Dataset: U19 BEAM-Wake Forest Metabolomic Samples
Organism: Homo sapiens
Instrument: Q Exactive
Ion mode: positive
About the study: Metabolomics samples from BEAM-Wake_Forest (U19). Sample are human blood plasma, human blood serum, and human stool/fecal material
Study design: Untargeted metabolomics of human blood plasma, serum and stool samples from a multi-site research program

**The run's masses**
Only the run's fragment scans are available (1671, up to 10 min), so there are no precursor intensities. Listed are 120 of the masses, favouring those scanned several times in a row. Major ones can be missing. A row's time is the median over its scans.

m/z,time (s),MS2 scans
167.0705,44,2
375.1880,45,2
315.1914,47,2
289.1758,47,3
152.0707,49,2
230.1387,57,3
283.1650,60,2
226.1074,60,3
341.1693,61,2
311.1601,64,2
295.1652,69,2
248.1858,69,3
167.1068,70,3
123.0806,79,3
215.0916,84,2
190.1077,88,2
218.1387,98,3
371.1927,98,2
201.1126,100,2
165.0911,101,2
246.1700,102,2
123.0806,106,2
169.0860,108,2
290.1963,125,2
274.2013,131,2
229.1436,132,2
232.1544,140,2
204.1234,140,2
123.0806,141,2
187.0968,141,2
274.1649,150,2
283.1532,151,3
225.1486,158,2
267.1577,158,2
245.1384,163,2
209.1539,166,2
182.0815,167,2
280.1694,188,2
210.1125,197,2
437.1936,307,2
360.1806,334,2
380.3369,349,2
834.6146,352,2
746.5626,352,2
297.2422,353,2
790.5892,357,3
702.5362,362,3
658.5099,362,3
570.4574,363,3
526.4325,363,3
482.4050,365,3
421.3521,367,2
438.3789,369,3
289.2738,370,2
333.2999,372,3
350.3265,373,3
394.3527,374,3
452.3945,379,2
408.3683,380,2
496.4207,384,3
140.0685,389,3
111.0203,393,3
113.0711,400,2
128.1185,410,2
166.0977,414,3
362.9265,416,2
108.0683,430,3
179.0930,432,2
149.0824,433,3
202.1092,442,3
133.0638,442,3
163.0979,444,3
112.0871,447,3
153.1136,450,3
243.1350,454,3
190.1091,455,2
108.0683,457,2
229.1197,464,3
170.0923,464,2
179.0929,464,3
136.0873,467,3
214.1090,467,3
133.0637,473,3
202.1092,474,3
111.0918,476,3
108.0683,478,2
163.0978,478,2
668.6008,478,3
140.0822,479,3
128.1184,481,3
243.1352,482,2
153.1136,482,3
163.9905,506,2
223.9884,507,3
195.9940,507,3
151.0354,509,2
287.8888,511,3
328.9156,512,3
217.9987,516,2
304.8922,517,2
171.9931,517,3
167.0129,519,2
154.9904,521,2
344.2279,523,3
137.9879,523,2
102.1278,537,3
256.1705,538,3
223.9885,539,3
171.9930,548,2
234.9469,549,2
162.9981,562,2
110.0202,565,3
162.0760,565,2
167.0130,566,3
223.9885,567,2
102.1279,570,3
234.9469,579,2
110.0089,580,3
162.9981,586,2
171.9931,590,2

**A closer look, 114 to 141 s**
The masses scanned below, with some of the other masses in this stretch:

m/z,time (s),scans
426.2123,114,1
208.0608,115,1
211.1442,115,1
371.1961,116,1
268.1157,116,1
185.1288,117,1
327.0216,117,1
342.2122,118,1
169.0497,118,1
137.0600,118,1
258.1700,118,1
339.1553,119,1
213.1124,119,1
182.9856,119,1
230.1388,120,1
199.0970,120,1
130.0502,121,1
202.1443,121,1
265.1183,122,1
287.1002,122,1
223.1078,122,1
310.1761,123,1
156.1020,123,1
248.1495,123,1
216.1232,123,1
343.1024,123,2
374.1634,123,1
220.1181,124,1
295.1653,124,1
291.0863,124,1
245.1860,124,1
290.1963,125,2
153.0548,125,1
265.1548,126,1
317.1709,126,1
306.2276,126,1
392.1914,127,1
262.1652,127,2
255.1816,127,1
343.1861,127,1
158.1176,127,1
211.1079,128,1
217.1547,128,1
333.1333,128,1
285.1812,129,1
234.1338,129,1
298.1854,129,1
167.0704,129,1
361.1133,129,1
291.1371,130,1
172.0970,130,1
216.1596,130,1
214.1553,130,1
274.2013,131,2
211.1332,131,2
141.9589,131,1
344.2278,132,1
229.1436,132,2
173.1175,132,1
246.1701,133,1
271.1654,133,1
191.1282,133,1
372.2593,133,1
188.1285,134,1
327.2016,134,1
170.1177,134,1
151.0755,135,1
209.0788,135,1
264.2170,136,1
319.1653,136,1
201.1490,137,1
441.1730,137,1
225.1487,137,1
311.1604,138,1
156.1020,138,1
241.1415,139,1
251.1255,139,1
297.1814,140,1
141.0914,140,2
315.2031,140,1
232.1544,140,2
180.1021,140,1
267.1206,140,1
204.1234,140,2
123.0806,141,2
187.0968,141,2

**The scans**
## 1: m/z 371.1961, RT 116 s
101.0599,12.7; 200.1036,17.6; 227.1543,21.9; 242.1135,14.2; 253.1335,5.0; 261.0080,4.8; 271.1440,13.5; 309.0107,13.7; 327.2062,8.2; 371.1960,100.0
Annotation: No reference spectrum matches. No formula scored well. Mass differences fit CO2 to 327.2062. By mass alone: 101.0599 C5H9O2+.

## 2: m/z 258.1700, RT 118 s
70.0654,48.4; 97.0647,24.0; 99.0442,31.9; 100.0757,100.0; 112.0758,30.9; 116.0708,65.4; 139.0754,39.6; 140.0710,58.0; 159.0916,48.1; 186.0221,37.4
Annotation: Likely formula C13H23NO4 ([M+H]+, ion C13H24NO4+).
Peak formulas, by exact mass: 140.0710 C7H10NO2+; 139.0754 C8H11O2+; 116.0708 C5H10NO2+; 112.0758 C6H10NO+; 100.0757 C5H10NO+; 99.0442 C5H7O2+; 97.0647 C6H9O+; 70.0654 C4H8N+

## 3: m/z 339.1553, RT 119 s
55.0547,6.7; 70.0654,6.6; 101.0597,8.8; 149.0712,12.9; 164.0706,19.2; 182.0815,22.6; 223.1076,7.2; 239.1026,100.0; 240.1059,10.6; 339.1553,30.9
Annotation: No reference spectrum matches. Ranked ion formulas (unconfirmed): C16H23N2O6+, score 0.66. Top candidate: [M+H]+ of C16H22N2O6. If C16H23N2O6+: peaks explained: 239.1026 C11H15N2O4+, 223.1076 C11H15N2O3+, 182.0815 C9H12NO3+, 164.0706 C9H10NO2+, 149.0712 C8H9N2O+, 101.0597 C5H9O2+, 70.0654 C4H8N+, 55.0547 C4H7+.

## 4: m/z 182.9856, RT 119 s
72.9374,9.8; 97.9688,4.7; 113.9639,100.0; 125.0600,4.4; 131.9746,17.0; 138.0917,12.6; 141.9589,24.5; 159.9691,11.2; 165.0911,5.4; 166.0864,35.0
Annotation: Likely inorganic or metal-containing ion.

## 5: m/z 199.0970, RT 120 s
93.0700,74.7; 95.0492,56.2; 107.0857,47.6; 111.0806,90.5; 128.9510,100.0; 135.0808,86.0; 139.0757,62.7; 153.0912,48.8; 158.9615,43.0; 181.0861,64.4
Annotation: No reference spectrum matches. No formula scored well. Mass differences fit H2O to 181.0861, CH2O2 to 153.0912, C2H4O2 to 139.0757, CH2O2 + H2O to 135.0808. By mass alone: 153.0912 C9H13O2+, 139.0757 C8H11O2+, 135.0808 C9H11O+, 111.0806 C7H11O+, 107.0857 C8H11+, 95.0492 C6H7O+, 93.0700 C7H9+.

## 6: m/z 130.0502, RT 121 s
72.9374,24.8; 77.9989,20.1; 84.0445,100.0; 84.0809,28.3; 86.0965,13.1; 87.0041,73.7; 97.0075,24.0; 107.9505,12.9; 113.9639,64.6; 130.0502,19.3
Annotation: Ion formula C5H8NO3+; adduct and structure open. Possibly formed in the source. Some main peaks are unassigned, so the spectrum may be mixed.

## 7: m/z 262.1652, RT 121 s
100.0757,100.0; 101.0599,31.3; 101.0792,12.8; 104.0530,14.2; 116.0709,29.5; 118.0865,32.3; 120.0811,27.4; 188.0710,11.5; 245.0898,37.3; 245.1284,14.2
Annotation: Ion formula C12H24NO5+; adduct and structure open.
Peak formulas, by exact mass: 101.0599 C5H9O2+

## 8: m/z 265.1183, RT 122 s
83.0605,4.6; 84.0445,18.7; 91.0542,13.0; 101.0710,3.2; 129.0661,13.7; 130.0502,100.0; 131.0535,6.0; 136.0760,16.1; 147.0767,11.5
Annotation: Level 2: Phenylacetylglutamine | C13H16N2O4 | [M+H]+ | NC(=O)CCC(NC(=O)Cc1ccccc1)C(=O)O Regioisomers cannot be ruled out by MS2.
Peak formulas, by exact mass: 147.0767 C5H11N2O3+ from *NC(CCC(N)=O)C(=O)O; 136.0760 C8H10NO+ from *NC(=O)Cc1ccccc1; 130.0502 C5H8NO3+ from *C(CCC(N)=O)C(=O)O; 129.0661 C5H9N2O2+; 101.0710 C4H9N2O+; 91.0542 C7H7+ benzyl/tropylium; 84.0445 C4H6NO+; 83.0605 C4H7N2+

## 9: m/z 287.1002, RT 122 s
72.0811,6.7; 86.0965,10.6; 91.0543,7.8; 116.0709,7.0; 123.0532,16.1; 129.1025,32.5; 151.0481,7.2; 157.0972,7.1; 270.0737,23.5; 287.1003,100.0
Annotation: Elutes with scan 8, and together they fit one molecule, C13H16N2O4, as [M+H]+ there and [M+Na]+ here. Likely Phenylacetylglutamine, NC(=O)CCC(NC(=O)Cc1ccccc1)C(=O)O (C13H16N2O4, [M+Na]+).
Peak formulas, by exact mass: 287.1003 C13H16N2NaO4+ (precursor); 270.0737 C13H13NNaO4+ (loss of NH3); 157.0972 C7H13N2O2+; 151.0481 C5H8N2NaO2+; 129.1025 C6H13N2O+; 123.0532 C4H8N2NaO+; 116.0709 C5H10NO2+; 91.0543 C7H7+ benzyl/tropylium; 86.0965 C5H12N+; 72.0811 C4H10N+
Chance of each structure for C13H16N2O4 [M+Na]+: Phenylacetylglutamine, NC(=O)CCC(NC(=O)Cc1ccccc1)C(=O)O (0.85); other (0.15)

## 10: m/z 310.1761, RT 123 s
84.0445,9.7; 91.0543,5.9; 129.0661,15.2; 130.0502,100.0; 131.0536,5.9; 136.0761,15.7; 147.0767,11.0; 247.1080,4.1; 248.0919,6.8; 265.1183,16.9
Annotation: Best ion formula, uncertain: C15H24N3O4+. Likely class: Carboxylic acids and derivatives.
Peak formulas, by exact mass: 265.1183 C13H17N2O4+ (loss of C2H7N); 247.1080 C13H15N2O3+; 147.0767 C5H11N2O3+; 136.0761 C8H10NO+; 130.0502 C5H8NO3+; 129.0661 C5H9N2O2+; 91.0543 C7H7+; 84.0445 C4H6NO+

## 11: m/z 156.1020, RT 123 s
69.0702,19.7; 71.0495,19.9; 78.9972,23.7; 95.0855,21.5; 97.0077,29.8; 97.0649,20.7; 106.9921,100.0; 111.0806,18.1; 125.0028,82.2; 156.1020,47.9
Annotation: Ion formula C8H14NO2+; adduct and structure open. Some main peaks are unassigned, so the spectrum may be mixed.

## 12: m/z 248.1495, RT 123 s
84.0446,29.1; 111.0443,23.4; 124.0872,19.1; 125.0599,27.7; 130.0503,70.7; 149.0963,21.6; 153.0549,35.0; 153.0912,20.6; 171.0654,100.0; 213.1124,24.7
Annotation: Best ion formula, uncertain: C11H22NO5+.
Peak formulas, by exact mass: 213.1124 C11H17O4+ (loss of H2O + NH3); 171.0654 C8H11O4+; 153.0912 C9H13O2+; 153.0549 C8H9O3+; 149.0963 C10H13O+; 125.0599 C7H9O2+; 111.0443 C6H7O2+

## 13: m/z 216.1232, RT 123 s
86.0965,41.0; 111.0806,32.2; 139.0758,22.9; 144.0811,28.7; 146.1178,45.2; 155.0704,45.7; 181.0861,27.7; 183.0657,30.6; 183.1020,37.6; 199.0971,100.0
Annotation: Ion formula C10H18NO4+; adduct and structure open.
Peak formulas, by exact mass: 199.0971 C10H15O4+ (loss of NH3); 181.0861 C10H13O3+ (loss of H2O + NH3); 155.0704 C8H11O3+ (loss of C2H7NO); 139.0758 C8H11O2+ (loss of C2H7NO2); 111.0806 C7H11O+

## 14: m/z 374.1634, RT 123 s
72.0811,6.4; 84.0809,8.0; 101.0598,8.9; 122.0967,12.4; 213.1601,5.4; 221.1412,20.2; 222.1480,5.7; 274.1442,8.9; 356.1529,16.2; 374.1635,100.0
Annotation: Best ion formula, uncertain: C17H28NO6S+. This scan alone may not settle the call.
Peak formulas, by exact mass: 374.1635 C17H28NO6S+ (precursor); 356.1529 C17H26NO5S+ (loss of H2O); 274.1442 C16H20NO3+; 221.1412 C13H19NO2+•; 122.0967 C8H12N+; 101.0598 C5H9O2+; 84.0809 C5H10N+; 72.0811 C4H10N+

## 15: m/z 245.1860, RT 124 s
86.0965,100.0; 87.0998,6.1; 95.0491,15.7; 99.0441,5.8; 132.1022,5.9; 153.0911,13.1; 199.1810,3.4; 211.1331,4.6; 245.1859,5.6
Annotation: Tentatively Leucylleucine, CC(C)CC(N)C(=O)NC(CC(C)C)C(=O)O or a related isomer (C12H24N2O3, [M+H]+).
Peak formulas, by exact mass: 245.1859 C12H25N2O3+ (precursor); 153.0911 C9H13O2+; 132.1022 C6H14NO2+; 99.0441 C5H7O2+; 95.0491 C6H7O+; 86.0965 C5H12N+

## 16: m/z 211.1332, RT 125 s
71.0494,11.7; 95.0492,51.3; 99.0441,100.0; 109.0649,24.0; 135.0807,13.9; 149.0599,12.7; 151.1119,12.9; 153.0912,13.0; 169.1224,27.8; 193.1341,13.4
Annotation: Ion formula C12H19O3+; adduct and structure open.
Peak formulas, by exact mass: 169.1224 C10H17O2+ (loss of C2H2O); 153.0912 C9H13O2+ (loss of C3H6O); 151.1119 C10H15O+ (loss of C2H4O2); 149.0599 C9H9O2+; 135.0807 C9H11O+ (loss of C3H8O2); 109.0649 C7H9O+; 99.0441 C5H7O2+; 95.0492 C6H7O+; 71.0494 C4H7O+

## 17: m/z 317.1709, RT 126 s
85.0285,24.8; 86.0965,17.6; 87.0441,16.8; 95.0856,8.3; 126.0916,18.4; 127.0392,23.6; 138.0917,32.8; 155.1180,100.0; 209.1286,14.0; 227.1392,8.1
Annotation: Best ion formula, uncertain: C14H25N2O6+.
Peak formulas, by exact mass: 227.1392 C11H19N2O3+ (loss of C3H6O3); 209.1286 C11H17N2O2+; 155.1180 C8H15N2O+; 138.0917 C8H12NO+; 127.0392 C6H7O3+; 126.0916 C7H12NO+; 95.0856 C7H11+; 87.0441 C4H7O2+; 86.0965 C5H12N+; 85.0285 C4H5O2+

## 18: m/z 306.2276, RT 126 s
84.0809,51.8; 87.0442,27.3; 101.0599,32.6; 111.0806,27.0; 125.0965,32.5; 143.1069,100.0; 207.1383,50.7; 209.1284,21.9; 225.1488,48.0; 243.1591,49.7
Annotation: Best ion formula, uncertain: C15H32NO5+.
Peak formulas, by exact mass: 243.1591 C13H23O4+; 225.1488 C13H21O3+; 207.1383 C13H19O2+; 143.1069 C8H15O2+; 125.0965 C8H13O+; 111.0806 C7H11O+; 101.0599 C5H9O2+; 87.0442 C4H7O2+

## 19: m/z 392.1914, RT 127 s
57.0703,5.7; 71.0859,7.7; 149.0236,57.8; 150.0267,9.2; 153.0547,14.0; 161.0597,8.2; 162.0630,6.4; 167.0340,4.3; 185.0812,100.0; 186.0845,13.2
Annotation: Best ion formula, uncertain: C17H30NO9+.
Peak formulas, by exact mass: 185.0812 C9H13O4+; 167.0340 C8H7O4+; 161.0597 C10H9O2+; 153.0547 C8H9O3+; 149.0236 C8H5O3+; 71.0859 C5H11+; 57.0703 C4H9+

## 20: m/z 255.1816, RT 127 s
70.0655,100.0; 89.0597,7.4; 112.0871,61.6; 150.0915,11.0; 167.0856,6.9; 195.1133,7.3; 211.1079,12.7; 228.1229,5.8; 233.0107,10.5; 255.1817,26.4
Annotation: Best ion formula, uncertain: C12H23N4O2+.
Peak formulas, by exact mass: 255.1817 C12H23N4O2+ (precursor); 195.1133 C10H15N2O2+ (loss of C2H8N2); 150.0915 C9H12NO+; 112.0871 C5H10N3+; 70.0655 C4H8N+

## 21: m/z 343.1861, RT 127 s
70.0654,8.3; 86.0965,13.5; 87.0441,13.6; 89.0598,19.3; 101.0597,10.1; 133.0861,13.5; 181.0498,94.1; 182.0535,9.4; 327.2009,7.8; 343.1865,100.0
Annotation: Best ion formula, uncertain: C16H27N2O6+. This scan alone may not settle the call.
Peak formulas, by exact mass: 343.1865 C16H27N2O6+ (precursor); 181.0498 C9H9O4+; 133.0861 C6H13O3+; 101.0597 C5H9O2+; 89.0598 C4H9O2+; 87.0441 C4H7O2+; 86.0965 C5H12N+; 70.0654 C4H8N+

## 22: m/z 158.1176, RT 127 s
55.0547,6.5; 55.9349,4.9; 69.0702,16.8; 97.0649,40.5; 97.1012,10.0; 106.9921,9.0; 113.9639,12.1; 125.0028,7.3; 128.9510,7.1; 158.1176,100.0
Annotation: Ion formula C8H16NO2+; adduct and structure open. This scan alone may not settle the call.
Peak formulas, by exact mass: 158.1176 C8H16NO2+ (precursor); 97.1012 C7H13+ (loss of CH3NO2); 97.0649 C6H9O+ (loss of C2H7NO); 69.0702 C5H9+ (loss of C3H7NO2); 55.0547 C4H7+

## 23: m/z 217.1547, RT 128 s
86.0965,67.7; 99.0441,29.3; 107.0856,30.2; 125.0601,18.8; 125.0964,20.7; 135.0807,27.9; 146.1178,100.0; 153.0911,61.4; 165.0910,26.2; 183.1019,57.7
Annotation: Likely formula C10H20N2O3 ([M+H]+, ion C10H21N2O3+).
Peak formulas, by exact mass: 153.0911 C9H13O2+; 146.1178 C7H16NO2+ (loss of C3H5NO); 135.0807 C9H11O+; 125.0964 C8H13O+ (loss of C2H8N2O2); 125.0601 C7H9O2+; 107.0856 C8H11+; 99.0441 C5H7O2+; 86.0965 C5H12N+

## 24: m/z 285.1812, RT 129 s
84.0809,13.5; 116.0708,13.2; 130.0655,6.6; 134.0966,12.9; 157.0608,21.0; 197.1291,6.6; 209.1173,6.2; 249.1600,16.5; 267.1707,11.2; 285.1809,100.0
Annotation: Best ion formula, uncertain: C14H25N2O4+. This scan alone may not settle the call.
Peak formulas, by exact mass: 285.1809 C14H25N2O4+ (precursor); 267.1707 C14H23N2O3+ (loss of H2O); 249.1600 C14H21N2O2+ (loss of 2 H2O); 209.1173 C12H17O3+ (loss of C2H8N2O); 197.1291 C10H17N2O2+ (loss of C4H8O2); 157.0608 C6H9N2O3+; 134.0966 C9H12N+; 130.0655 C9H8N+; 116.0708 C5H10NO2+; 84.0809 C5H10N+

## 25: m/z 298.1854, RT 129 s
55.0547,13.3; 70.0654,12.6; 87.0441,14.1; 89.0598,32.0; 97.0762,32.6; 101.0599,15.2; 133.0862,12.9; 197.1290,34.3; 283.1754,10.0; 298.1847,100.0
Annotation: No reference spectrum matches. No formula scored well. By mass alone: 133.0862 C6H13O3+, 101.0599 C5H9O2+, 97.0762 C5H9N2+, 89.0598 C4H9O2+, 87.0441 C4H7O2+, 70.0654 C4H8N+, 55.0547 C4H7+. Commonly read as 133.0862 (polyethylene glycol unit), 89.0598 (polyethylene glycol unit), 70.0654 (proline immonium), though other structures fit.

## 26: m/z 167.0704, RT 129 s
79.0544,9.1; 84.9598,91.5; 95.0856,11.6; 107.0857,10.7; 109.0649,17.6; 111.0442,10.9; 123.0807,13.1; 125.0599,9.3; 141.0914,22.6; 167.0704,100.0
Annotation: Likely formula C9H10O3 ([M+H]+, ion C9H11O3+).

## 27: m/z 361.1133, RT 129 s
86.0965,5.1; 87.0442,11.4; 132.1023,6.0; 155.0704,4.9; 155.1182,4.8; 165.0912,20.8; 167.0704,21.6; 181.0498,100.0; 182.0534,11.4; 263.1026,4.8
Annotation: Tentatively COc1cc(C(=O)OCC2OC(O)C(O)C(O)C2O)cc(OC)c1O or a related isomer (C15H20O10, [M+H]+).
Peak formulas, by exact mass: 181.0498 C9H9O4+; 167.0704 C9H11O3+; 165.0912 C10H13O2+; 155.0704 C8H11O3+; 87.0442 C4H7O2+
Chance of each structure for C15H20O10 [M+H]+: COc1cc(C(=O)OCC2OC(O)C(O)C(O)C2O)cc(OC)c1O (0.29); other (0.71)

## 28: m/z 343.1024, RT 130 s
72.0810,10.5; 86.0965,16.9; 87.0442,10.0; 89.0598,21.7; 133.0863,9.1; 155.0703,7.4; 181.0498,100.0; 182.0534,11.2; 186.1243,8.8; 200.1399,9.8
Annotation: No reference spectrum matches. No formula scored well. Mass differences fit C6H10O5 to 181.0498. By mass alone: 155.0703 C8H11O3+, 133.0863 C6H13O3+, 89.0598 C4H9O2+, 87.0442 C4H7O2+, 86.0965 C5H12N+, 72.0810 C4H10N+. Commonly read as 89.0598 (polyethylene glycol unit), 86.0965 (leucine or isoleucine immonium), though other structures fit.

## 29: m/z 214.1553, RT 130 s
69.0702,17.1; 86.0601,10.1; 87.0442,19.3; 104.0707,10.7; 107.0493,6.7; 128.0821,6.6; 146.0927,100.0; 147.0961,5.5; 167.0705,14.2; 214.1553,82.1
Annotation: Likely formula C10H19N3O2 ([M+H]+, ion C10H20N3O2+).
Peak formulas, by exact mass: 214.1553 C10H20N3O2+ (precursor); 146.0927 C5H12N3O2+ (loss of C5H8); 128.0821 C5H10N3O+ (loss of C5H10O); 107.0493 C7H7O+; 104.0707 C4H10NO2+; 87.0442 C4H7O2+; 86.0601 C4H8NO+; 69.0702 C5H9+
Chance of each structure for C10H19N3O2 [M+H]+: N-(3-carboxypropyl)-N-(3-methyl-2-butenyl) guanidine, CC(C)=CCN(CCCC(=O)O)C(=N)N (0.12); CC(C)=CCNC(N)=NCCCC(=O)O (0.06); CC(C)=CCOC(=O)CCCN=C(N)N (in silico) (0.04); other (0.78)

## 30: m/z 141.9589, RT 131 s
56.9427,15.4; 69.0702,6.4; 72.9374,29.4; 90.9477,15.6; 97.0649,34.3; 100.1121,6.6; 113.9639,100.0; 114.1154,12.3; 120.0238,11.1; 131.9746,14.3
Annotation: Probably not a sample metabolite as such: iron adduct ion, FeC3H4NO2+.

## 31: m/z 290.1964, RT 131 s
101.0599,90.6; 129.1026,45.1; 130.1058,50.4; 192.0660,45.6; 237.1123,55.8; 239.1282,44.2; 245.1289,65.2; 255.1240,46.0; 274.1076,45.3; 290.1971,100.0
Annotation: Best ion formula, uncertain: C14H28NO5+.
Peak formulas, by exact mass: 290.1971 C14H28NO5+ (precursor); 101.0599 C5H9O2+

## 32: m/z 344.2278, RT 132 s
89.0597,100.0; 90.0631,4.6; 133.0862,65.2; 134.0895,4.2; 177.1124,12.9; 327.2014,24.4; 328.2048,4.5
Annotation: heptaethylene glycol, OCCOCCOCCOCCOCCOCCOCCO or a close isomer (C14H30O8, [M+NH4]+). Likely class: Organooxygen compounds.
Peak formulas, by exact mass: 327.2014 C14H31O8+ (loss of NH3); 177.1124 C8H17O4+; 133.0862 C6H13O3+; 89.0597 C4H9O2+
Chance of each structure for C14H30O8 [M+NH4]+: heptaethylene glycol, OCCOCCOCCOCCOCCOCCOCCO (0.48); other (0.52)

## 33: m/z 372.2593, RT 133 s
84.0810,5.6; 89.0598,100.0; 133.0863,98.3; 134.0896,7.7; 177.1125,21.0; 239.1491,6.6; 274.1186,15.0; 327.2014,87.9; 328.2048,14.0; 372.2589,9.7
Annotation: Likely formula C16H34O8 ([M+NH4]+, ion C16H38NO8+). Likely class: Organooxygen compounds.
Peak formulas, by exact mass: 372.2589 C16H38NO8+ (precursor); 327.2014 C14H31O8+ (loss of C2H7N); 239.1491 C10H23O6+; 177.1125 C8H17O4+; 133.0863 C6H13O3+; 89.0598 C4H9O2+

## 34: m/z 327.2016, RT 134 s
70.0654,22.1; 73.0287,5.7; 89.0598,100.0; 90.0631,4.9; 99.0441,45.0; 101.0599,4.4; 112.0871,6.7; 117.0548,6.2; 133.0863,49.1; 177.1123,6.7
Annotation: Elutes with scan 32, and together they fit one molecule, C14H30O8, as [M+NH4]+ there and [M+H]+ here. From this scan alone: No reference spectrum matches. No formula scored well. By mass alone: 133.0863 C6H13O3+, 117.0548 C5H9O3+, 112.0871 C5H10N3+, 99.0441 C5H7O2+, 89.0598 C4H9O2+, 73.0287 C3H5O2+, 70.0654 C4H8N+. Commonly read as 133.0863 (polyethylene glycol unit), 89.0598 (polyethylene glycol unit), 70.0654 (proline immonium), though other structures fit.

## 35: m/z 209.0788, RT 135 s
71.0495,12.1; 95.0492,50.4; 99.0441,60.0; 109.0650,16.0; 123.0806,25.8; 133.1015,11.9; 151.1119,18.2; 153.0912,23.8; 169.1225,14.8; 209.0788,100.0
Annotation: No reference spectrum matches. No formula scored well. By mass alone: 153.0912 C9H13O2+, 123.0806 C8H11O+, 109.0650 C7H9O+, 99.0441 C5H7O2+, 95.0492 C6H7O+, 71.0495 C4H7O+.

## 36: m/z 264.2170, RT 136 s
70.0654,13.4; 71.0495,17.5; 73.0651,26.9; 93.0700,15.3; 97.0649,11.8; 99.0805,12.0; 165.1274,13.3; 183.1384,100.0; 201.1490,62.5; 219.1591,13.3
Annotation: Likely formula C13H26O4 ([M+NH4]+, ion C13H30NO4+).
Peak formulas, by exact mass: 219.1591 C11H23O4+ (loss of C2H7N); 201.1490 C11H21O3+; 183.1384 C11H19O2+; 165.1274 C11H17O+; 99.0805 C6H11O+; 97.0649 C6H9O+; 93.0700 C7H9+; 73.0651 C4H9O+; 71.0495 C4H7O+

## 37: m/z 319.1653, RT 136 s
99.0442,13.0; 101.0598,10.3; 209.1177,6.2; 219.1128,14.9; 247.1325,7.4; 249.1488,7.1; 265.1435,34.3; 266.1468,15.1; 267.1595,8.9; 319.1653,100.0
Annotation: Likely formula C17H22N2O4 ([M+H]+, ion C17H23N2O4+). This scan alone may not settle the call.
Peak formulas, by exact mass: 319.1653 C17H23N2O4+ (precursor); 265.1435 C15H21O4+ (loss of C2H2N2); 249.1488 C15H21O3+ (loss of C2H2N2O); 247.1325 C15H19O3+ (loss of C2H4N2O); 219.1128 C12H15N2O2+; 209.1177 C12H17O3+; 101.0598 C5H9O2+; 99.0442 C5H7O2+

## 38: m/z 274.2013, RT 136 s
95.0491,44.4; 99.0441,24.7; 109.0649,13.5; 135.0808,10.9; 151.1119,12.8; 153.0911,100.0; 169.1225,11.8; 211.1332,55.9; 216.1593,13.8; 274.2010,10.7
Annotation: Best ion formula, uncertain: C14H28NO4+.
Peak formulas, by exact mass: 274.2010 C14H28NO4+ (precursor); 216.1593 C11H22NO3+ (loss of C3H6O); 211.1332 C12H19O3+; 169.1225 C10H17O2+; 135.0808 C9H11O+; 109.0649 C7H9O+; 99.0441 C5H7O2+; 95.0491 C6H7O+

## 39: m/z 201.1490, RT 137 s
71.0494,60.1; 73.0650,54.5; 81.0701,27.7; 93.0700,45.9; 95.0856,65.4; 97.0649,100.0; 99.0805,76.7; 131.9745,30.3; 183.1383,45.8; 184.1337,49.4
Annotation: Likely formula C11H20O3 ([M+H]+, ion C11H21O3+).
Peak formulas, by exact mass: 183.1383 C11H19O2+ (loss of H2O); 99.0805 C6H11O+; 97.0649 C6H9O+; 95.0856 C7H11+; 93.0700 C7H9+; 81.0701 C6H9+; 73.0650 C4H9O+; 71.0494 C4H7O+

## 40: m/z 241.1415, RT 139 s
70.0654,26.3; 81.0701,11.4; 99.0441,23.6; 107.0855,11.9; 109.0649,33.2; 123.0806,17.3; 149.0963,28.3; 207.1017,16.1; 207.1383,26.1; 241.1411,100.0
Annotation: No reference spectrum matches. No formula scored well. By mass alone: 107.0855 C8H11+, 99.0441 C5H7O2+, 70.0654 C4H8N+. Commonly read as 70.0654 (proline immonium), though other structures fit.

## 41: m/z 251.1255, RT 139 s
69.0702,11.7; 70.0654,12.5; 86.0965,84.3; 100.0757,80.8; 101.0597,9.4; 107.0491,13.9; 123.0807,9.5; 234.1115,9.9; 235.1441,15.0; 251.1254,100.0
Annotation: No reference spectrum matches. No formula scored well. By mass alone: 123.0807 C8H11O+, 101.0597 C5H9O2+, 100.0757 C5H10NO+, 86.0965 C5H12N+, 70.0654 C4H8N+, 69.0702 C5H9+. Commonly read as 86.0965 (leucine or isoleucine immonium), though other structures fit.

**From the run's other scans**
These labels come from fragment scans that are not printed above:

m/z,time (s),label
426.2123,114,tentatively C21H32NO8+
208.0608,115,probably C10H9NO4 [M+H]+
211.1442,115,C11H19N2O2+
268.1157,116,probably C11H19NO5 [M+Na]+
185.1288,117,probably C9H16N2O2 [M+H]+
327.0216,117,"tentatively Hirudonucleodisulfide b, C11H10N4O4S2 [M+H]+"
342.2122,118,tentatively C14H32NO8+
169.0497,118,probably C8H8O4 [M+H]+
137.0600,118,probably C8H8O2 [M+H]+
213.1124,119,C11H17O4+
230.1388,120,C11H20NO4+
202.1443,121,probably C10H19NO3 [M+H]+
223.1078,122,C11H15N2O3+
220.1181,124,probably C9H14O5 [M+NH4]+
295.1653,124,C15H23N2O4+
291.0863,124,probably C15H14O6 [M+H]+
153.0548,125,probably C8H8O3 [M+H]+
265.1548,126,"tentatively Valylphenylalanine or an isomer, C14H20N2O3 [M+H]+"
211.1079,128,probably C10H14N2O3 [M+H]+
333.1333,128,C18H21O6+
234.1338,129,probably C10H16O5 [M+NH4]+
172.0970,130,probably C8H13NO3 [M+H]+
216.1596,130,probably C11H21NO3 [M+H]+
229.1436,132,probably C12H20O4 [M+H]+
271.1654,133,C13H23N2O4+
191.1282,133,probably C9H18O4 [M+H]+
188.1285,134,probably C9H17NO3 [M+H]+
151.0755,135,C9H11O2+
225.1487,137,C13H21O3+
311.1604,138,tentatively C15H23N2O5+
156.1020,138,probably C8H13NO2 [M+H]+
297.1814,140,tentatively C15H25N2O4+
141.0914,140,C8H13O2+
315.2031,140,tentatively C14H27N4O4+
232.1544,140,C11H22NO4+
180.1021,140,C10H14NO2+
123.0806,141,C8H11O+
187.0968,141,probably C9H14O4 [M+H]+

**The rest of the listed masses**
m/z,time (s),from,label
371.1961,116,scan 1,unlabelled
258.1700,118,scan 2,probably C13H23NO4 [M+H]+
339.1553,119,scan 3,unlabelled
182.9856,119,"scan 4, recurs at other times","probably an inorganic or metal-containing ion (perhaps background, or a peak's tail)"
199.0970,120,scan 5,unlabelled
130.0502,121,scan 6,probably C5H8NO3+ (the spectrum may be mixed)
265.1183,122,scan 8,"putatively Phenylacetylglutamine, C13H16N2O4 [M+H]+"
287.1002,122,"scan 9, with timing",probably [M+Na]+ of the molecule that gives 265.1183 (putatively Phenylacetylglutamine)
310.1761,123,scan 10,tentatively C15H24N3O4+
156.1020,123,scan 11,probably C8H14NO2+ (the spectrum may be mixed)
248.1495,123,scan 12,tentatively C11H22NO5+
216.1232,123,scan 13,C10H18NO4+
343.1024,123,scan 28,unlabelled
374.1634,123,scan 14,tentatively C17H28NO6S+
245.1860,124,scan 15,"tentatively Leucylleucine or an isomer, C12H24N2O3 [M+H]+"
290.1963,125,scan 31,tentatively C14H28NO5+
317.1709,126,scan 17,tentatively C14H25N2O6+
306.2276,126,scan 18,tentatively C15H32NO5+
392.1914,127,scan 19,tentatively C17H30NO9+
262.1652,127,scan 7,C12H24NO5+
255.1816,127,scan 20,tentatively C12H23N4O2+
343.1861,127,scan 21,tentatively C16H27N2O6+
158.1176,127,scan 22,probably C8H16NO2+
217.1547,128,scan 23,probably C10H20N2O3 [M+H]+
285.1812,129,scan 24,tentatively C14H25N2O4+
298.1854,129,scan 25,unlabelled
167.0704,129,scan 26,probably C9H10O3 [M+H]+
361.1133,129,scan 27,"tentatively COc1cc(C(=O)OCC2OC(O)C(O)C(O)C2O)cc(OC)c1O or an isomer, C15H20O10 [M+H]+"
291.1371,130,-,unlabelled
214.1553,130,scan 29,probably C10H19N3O2 [M+H]+
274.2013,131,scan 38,tentatively C14H28NO4+
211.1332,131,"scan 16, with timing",probably [M+H-H2O]+ of the molecule that gives 229.1436 (C12H20O4)
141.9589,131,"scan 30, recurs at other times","probably an iron adduct ion (perhaps background, or a peak's tail)"
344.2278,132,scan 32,"heptaethylene glycol or an isomer, C14H30O8 [M+NH4]+, usually a lab contaminant"
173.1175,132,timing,probably [M+H-H2O]+ of the molecule that gives 191.1282 (C9H18O4)
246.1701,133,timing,probably [M+NH4]+ of the molecule that gives 229.1436 (C12H20O4)
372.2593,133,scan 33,probably C16H34O8 [M+NH4]+
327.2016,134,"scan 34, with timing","probably [M+H]+ of the molecule that gives 344.2278 (heptaethylene glycol or an isomer), usually a lab contaminant"
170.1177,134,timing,probably [M+H-H2O]+ of the molecule that gives 188.1285 (C9H17NO3)
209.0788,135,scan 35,unlabelled
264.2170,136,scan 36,probably C13H26O4 [M+NH4]+
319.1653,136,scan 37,probably C17H22N2O4 [M+H]+
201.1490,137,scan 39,probably C11H20O3 [M+H]+
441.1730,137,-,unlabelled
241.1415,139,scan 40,unlabelled
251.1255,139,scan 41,unlabelled
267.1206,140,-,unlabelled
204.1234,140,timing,probably [M+NH4]+ of the molecule that gives 187.0968 (C9H14O4)

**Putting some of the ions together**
- At 122 s, 2 masses probably come from one molecule, putatively Phenylacetylglutamine (C13H16N2O4): 265.1183 [M+H]+ and 287.1002 [M+Na]+.
- At 132 s, 2 masses probably come from one molecule, heptaethylene glycol or an isomer (C14H30O8), usually a lab contaminant: 344.2278 [M+NH4]+ and 327.2016 [M+H]+.
- At 132 s, 3 masses probably come from one molecule, C12H20O4: 229.1436 [M+H]+, 246.1701 [M+NH4]+ and 211.1332 [M+H-H2O]+.
- At 133 s, 2 masses probably come from one molecule, C9H18O4: 191.1282 [M+H]+ and 173.1175 [M+H-H2O]+.
- At 134 s, 2 masses probably come from one molecule, C9H17NO3: 188.1285 [M+H]+ and 170.1177 [M+H-H2O]+.
- At 141 s, 2 masses probably come from one molecule, C9H14O4: 187.0968 [M+H]+ and 204.1234 [M+NH4]+.